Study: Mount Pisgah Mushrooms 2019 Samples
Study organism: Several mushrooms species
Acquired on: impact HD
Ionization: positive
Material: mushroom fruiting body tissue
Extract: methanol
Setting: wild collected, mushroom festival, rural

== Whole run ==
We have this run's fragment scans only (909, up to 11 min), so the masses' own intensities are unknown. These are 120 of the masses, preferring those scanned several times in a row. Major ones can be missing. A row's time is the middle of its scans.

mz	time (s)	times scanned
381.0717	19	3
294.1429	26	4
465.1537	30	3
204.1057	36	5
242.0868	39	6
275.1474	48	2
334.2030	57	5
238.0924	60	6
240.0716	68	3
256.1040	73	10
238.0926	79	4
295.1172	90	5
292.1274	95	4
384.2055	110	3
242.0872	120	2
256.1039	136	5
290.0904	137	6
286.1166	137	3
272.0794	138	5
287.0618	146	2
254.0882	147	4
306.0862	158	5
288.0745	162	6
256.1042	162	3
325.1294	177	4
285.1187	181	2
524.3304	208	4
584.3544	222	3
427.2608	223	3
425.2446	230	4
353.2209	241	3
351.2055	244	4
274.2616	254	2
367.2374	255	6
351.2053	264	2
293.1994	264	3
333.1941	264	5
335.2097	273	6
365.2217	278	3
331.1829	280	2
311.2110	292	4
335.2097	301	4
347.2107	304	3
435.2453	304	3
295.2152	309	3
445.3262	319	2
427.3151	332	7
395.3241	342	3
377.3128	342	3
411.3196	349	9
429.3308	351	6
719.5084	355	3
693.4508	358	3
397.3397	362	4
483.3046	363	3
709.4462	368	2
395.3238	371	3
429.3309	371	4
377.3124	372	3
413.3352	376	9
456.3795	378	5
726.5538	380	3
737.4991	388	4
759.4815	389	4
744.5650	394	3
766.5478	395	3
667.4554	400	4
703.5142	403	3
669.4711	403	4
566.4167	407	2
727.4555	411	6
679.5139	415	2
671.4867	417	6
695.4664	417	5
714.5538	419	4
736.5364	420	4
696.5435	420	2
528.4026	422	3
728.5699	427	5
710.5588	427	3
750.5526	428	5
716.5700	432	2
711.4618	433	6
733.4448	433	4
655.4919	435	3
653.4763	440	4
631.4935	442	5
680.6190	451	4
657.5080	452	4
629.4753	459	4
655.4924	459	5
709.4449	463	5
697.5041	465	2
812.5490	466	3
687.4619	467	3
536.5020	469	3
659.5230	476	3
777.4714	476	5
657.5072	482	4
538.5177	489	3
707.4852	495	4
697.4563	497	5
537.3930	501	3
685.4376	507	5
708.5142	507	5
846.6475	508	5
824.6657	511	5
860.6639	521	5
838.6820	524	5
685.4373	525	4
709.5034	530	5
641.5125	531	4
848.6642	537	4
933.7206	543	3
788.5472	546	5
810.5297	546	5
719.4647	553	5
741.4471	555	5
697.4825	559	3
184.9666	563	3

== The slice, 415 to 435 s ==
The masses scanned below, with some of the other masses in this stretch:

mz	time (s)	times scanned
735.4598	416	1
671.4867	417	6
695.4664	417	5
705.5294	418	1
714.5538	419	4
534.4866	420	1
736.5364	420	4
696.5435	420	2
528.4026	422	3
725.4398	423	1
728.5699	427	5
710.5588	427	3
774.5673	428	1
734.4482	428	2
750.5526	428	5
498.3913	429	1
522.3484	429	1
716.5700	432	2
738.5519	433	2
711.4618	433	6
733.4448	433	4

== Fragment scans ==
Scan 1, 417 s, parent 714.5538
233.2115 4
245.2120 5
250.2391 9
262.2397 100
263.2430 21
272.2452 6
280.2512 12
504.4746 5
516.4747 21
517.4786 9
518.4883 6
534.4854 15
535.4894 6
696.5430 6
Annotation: Tentative composition C40H76NO9+.

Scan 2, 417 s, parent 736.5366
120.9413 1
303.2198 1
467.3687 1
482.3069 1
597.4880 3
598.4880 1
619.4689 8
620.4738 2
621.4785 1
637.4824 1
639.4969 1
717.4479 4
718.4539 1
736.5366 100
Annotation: A weak lead: HexCer 34:2;O3, C40H75NO9, [M+Na]+. This ion alone may not settle the call.
Assigned peaks: 736.5366: C40H75NNaO9+ (precursor) | 482.3069: C24H45NNaO7+ | 467.3687: C26H52NaO5+ | 303.2198: C19H29NO2+•

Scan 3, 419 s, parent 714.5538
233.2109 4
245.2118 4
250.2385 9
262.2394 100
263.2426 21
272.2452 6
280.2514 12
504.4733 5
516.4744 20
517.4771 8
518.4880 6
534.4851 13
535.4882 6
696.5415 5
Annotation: Appears at about the same time as scan 2, and together they fit one molecule, C40H75NO9, as [M+Na]+ there and [M+H]+ here. That would make the ion C40H76NO9+.

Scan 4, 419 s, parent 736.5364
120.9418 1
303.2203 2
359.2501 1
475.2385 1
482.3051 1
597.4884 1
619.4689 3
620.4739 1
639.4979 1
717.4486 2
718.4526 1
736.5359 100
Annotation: Likely the lipid HexCer 34:2;O3 (C40H75NO9, [M+Na]+). This ion alone may not settle the call.
Assigned peaks: 736.5359: C40H75NNaO9+ (precursor) | 303.2203: C19H29NO2+•

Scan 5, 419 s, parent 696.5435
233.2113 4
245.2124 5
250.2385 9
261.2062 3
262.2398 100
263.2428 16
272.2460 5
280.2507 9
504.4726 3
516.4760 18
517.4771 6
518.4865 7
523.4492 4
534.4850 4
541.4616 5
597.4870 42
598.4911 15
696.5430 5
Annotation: Tentative composition C40H74NO8+. This ion alone may not settle the call.

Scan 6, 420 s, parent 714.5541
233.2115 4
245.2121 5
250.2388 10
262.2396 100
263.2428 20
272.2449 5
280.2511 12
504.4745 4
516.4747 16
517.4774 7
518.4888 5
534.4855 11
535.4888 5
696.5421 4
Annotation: Comes out with scan 4, and together they fit one molecule, C40H75NO9, as [M+Na]+ there and [M+H]+ here. That would make the ion C40H76NO9+.

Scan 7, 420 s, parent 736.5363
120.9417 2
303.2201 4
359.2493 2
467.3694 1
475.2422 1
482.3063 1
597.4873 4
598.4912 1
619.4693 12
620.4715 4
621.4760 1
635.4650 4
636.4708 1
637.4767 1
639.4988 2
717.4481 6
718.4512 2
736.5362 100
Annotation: Likely the lipid HexCer 34:2;O3 (C40H75NO9, [M+Na]+). This ion alone may not settle the call.
Assigned peaks: 736.5362: C40H75NNaO9+ (precursor) | 482.3063: C24H45NNaO7+ | 467.3694: C26H52NaO5+ | 303.2201: C19H29NO2+•

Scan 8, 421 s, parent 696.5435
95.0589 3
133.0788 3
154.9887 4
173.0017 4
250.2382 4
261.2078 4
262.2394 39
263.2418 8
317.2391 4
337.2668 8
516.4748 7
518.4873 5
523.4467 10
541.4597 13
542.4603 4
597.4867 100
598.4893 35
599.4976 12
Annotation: Tentative composition C40H74NO8+. This ion alone may not settle the call.
Assigned peaks: 597.4867: C39H65O4+

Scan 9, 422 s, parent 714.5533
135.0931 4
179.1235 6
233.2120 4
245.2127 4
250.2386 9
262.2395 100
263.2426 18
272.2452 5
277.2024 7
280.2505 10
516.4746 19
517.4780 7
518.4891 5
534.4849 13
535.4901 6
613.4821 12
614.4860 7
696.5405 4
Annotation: Appears at about the same time as scan 4, and the two masses fit one molecule, C40H75NO9, as [M+Na]+ there and [M+H]+ here. So this ion is probably C40H76NO9+.

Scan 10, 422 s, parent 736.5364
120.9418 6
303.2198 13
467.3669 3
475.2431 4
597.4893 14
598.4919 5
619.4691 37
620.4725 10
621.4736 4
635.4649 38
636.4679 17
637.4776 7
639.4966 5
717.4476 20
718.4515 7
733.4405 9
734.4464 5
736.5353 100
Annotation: Likely the lipid HexCer 34:2;O3 (C40H75NO9, [M+Na]+). This ion alone may not settle the call.
Assigned peaks: 736.5353: C40H75NNaO9+ (precursor) | 597.4893: C39H65O4+ | 303.2198: C19H29NO2+•

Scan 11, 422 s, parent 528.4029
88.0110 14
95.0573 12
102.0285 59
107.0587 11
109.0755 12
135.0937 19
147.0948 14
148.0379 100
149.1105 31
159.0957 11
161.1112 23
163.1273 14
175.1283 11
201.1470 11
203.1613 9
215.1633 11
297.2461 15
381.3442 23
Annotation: By mass alone: 109.0755 C6H9N2+.

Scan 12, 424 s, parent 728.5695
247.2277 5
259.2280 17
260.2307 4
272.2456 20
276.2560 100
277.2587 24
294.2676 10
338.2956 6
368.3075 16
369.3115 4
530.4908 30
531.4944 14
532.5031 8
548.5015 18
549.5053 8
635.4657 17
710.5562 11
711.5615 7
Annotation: Tentative composition C41H78NO9+. This scan alone may not settle the call.

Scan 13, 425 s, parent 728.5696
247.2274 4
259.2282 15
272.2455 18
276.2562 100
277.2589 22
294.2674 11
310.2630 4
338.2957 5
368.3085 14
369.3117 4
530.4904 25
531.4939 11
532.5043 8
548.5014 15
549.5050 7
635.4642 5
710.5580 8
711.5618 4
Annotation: Tentative composition C41H78NO9+. This scan alone may not settle the call. Much of the strong signal is not assigned to this ion.

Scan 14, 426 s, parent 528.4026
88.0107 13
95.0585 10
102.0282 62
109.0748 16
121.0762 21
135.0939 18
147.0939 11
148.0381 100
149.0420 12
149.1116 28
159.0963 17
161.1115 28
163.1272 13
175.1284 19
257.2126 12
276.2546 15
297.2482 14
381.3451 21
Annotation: By mass alone: 121.0762 C7H9N2+.

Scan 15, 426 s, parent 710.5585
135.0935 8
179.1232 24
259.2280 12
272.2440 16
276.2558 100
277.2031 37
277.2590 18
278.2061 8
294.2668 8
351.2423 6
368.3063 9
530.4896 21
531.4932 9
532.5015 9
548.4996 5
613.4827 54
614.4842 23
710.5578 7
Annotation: Tentative composition C41H76NO8+. This scan alone may not settle the call.

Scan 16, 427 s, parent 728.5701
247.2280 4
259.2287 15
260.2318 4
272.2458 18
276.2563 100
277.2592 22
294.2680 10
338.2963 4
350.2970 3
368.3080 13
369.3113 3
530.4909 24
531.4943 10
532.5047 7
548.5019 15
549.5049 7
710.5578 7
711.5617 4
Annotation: Tentative composition C41H78NO9+. This scan alone may not settle the call. Much of the strong signal is not assigned to this ion.

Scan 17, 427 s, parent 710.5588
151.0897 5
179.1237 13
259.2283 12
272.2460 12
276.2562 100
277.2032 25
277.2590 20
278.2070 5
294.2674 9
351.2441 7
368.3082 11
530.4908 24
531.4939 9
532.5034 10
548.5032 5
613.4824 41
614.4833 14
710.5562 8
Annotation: Tentative composition C41H76NO8+. This scan alone may not settle the call. Much of the strong signal is not assigned to this ion.

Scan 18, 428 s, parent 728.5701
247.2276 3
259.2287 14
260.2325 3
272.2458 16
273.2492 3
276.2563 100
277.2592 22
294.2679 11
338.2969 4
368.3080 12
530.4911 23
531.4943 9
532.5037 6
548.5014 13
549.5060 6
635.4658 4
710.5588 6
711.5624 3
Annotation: Tentative composition C41H78NO9+. This scan alone may not settle the call. Much of the strong signal is not assigned to this ion.

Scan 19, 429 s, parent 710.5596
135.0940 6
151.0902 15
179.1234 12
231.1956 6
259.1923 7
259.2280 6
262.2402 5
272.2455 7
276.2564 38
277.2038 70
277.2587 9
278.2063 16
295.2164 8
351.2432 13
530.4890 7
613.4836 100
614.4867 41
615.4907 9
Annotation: Likely the lipid HexCer 35:3;O2 (C41H75NO8, [M+H]+). This scan alone may not settle the call.
Assigned peaks: 613.4836: C39H65O5+ | 277.2038: C17H27NO2+• | 259.2280: C15H31O3+ | 231.1956: C13H27O3+

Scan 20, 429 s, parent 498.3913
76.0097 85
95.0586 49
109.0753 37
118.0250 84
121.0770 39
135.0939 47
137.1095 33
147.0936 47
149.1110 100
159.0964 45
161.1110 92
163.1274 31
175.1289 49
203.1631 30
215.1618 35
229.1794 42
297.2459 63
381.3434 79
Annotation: By mass alone: 109.0753 C6H9N2+.

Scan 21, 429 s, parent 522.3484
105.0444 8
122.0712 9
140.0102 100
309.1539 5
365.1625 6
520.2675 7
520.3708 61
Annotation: By mass alone: 122.0712 C6H8N3+, 105.0444 C6H5N2+.

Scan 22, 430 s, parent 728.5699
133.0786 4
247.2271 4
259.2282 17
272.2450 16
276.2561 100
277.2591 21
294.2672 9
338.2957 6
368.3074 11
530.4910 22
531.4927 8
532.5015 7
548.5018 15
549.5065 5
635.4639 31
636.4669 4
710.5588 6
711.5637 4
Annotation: Tentative composition C41H78NO9+. This scan alone may not settle the call.

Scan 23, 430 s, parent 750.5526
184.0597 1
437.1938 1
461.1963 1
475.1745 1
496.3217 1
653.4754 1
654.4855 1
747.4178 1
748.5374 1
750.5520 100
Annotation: Tentative composition C41H77NNaO9+. This scan alone may not settle the call.

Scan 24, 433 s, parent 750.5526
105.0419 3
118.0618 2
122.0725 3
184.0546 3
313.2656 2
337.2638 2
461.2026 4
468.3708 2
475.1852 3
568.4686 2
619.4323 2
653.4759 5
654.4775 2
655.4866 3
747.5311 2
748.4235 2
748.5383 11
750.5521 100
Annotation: Tentative composition C41H77NNaO9+. This scan alone may not settle the call.

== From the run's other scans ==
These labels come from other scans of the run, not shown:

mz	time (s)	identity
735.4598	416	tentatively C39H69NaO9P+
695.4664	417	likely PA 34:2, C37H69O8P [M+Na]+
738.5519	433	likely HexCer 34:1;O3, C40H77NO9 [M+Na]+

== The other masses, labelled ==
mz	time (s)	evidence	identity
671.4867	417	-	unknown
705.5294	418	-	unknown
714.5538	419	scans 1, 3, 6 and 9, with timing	probably [M+H]+ of the molecule that gives 736.5364 (likely HexCer 34:2;O3)
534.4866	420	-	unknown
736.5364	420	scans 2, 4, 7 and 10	likely HexCer 34:2;O3, C40H75NO9 [M+Na]+
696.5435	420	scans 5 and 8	tentatively C40H74NO8+
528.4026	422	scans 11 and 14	unknown
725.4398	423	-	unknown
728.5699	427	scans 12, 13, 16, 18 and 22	tentatively C41H78NO9+
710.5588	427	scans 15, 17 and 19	likely HexCer 35:3;O2, C41H75NO8 [M+H]+
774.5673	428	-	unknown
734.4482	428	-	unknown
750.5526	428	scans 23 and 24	tentatively C41H77NNaO9+
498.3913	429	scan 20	unknown
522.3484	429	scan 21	unknown
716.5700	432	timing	probably [M+H]+ of the molecule that gives 738.5519 (likely HexCer 34:1;O3)
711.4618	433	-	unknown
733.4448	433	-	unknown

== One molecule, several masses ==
- At 420 s, 2 masses probably come from one molecule, likely HexCer 34:2;O3 (C40H75NO9): 736.5364 [M+Na]+ and 714.5538 [M+H]+.
- At 433 s, 2 masses probably come from one molecule, likely HexCer 34:1;O3 (C40H77NO9): 738.5519 [M+Na]+ and 716.5700 [M+H]+.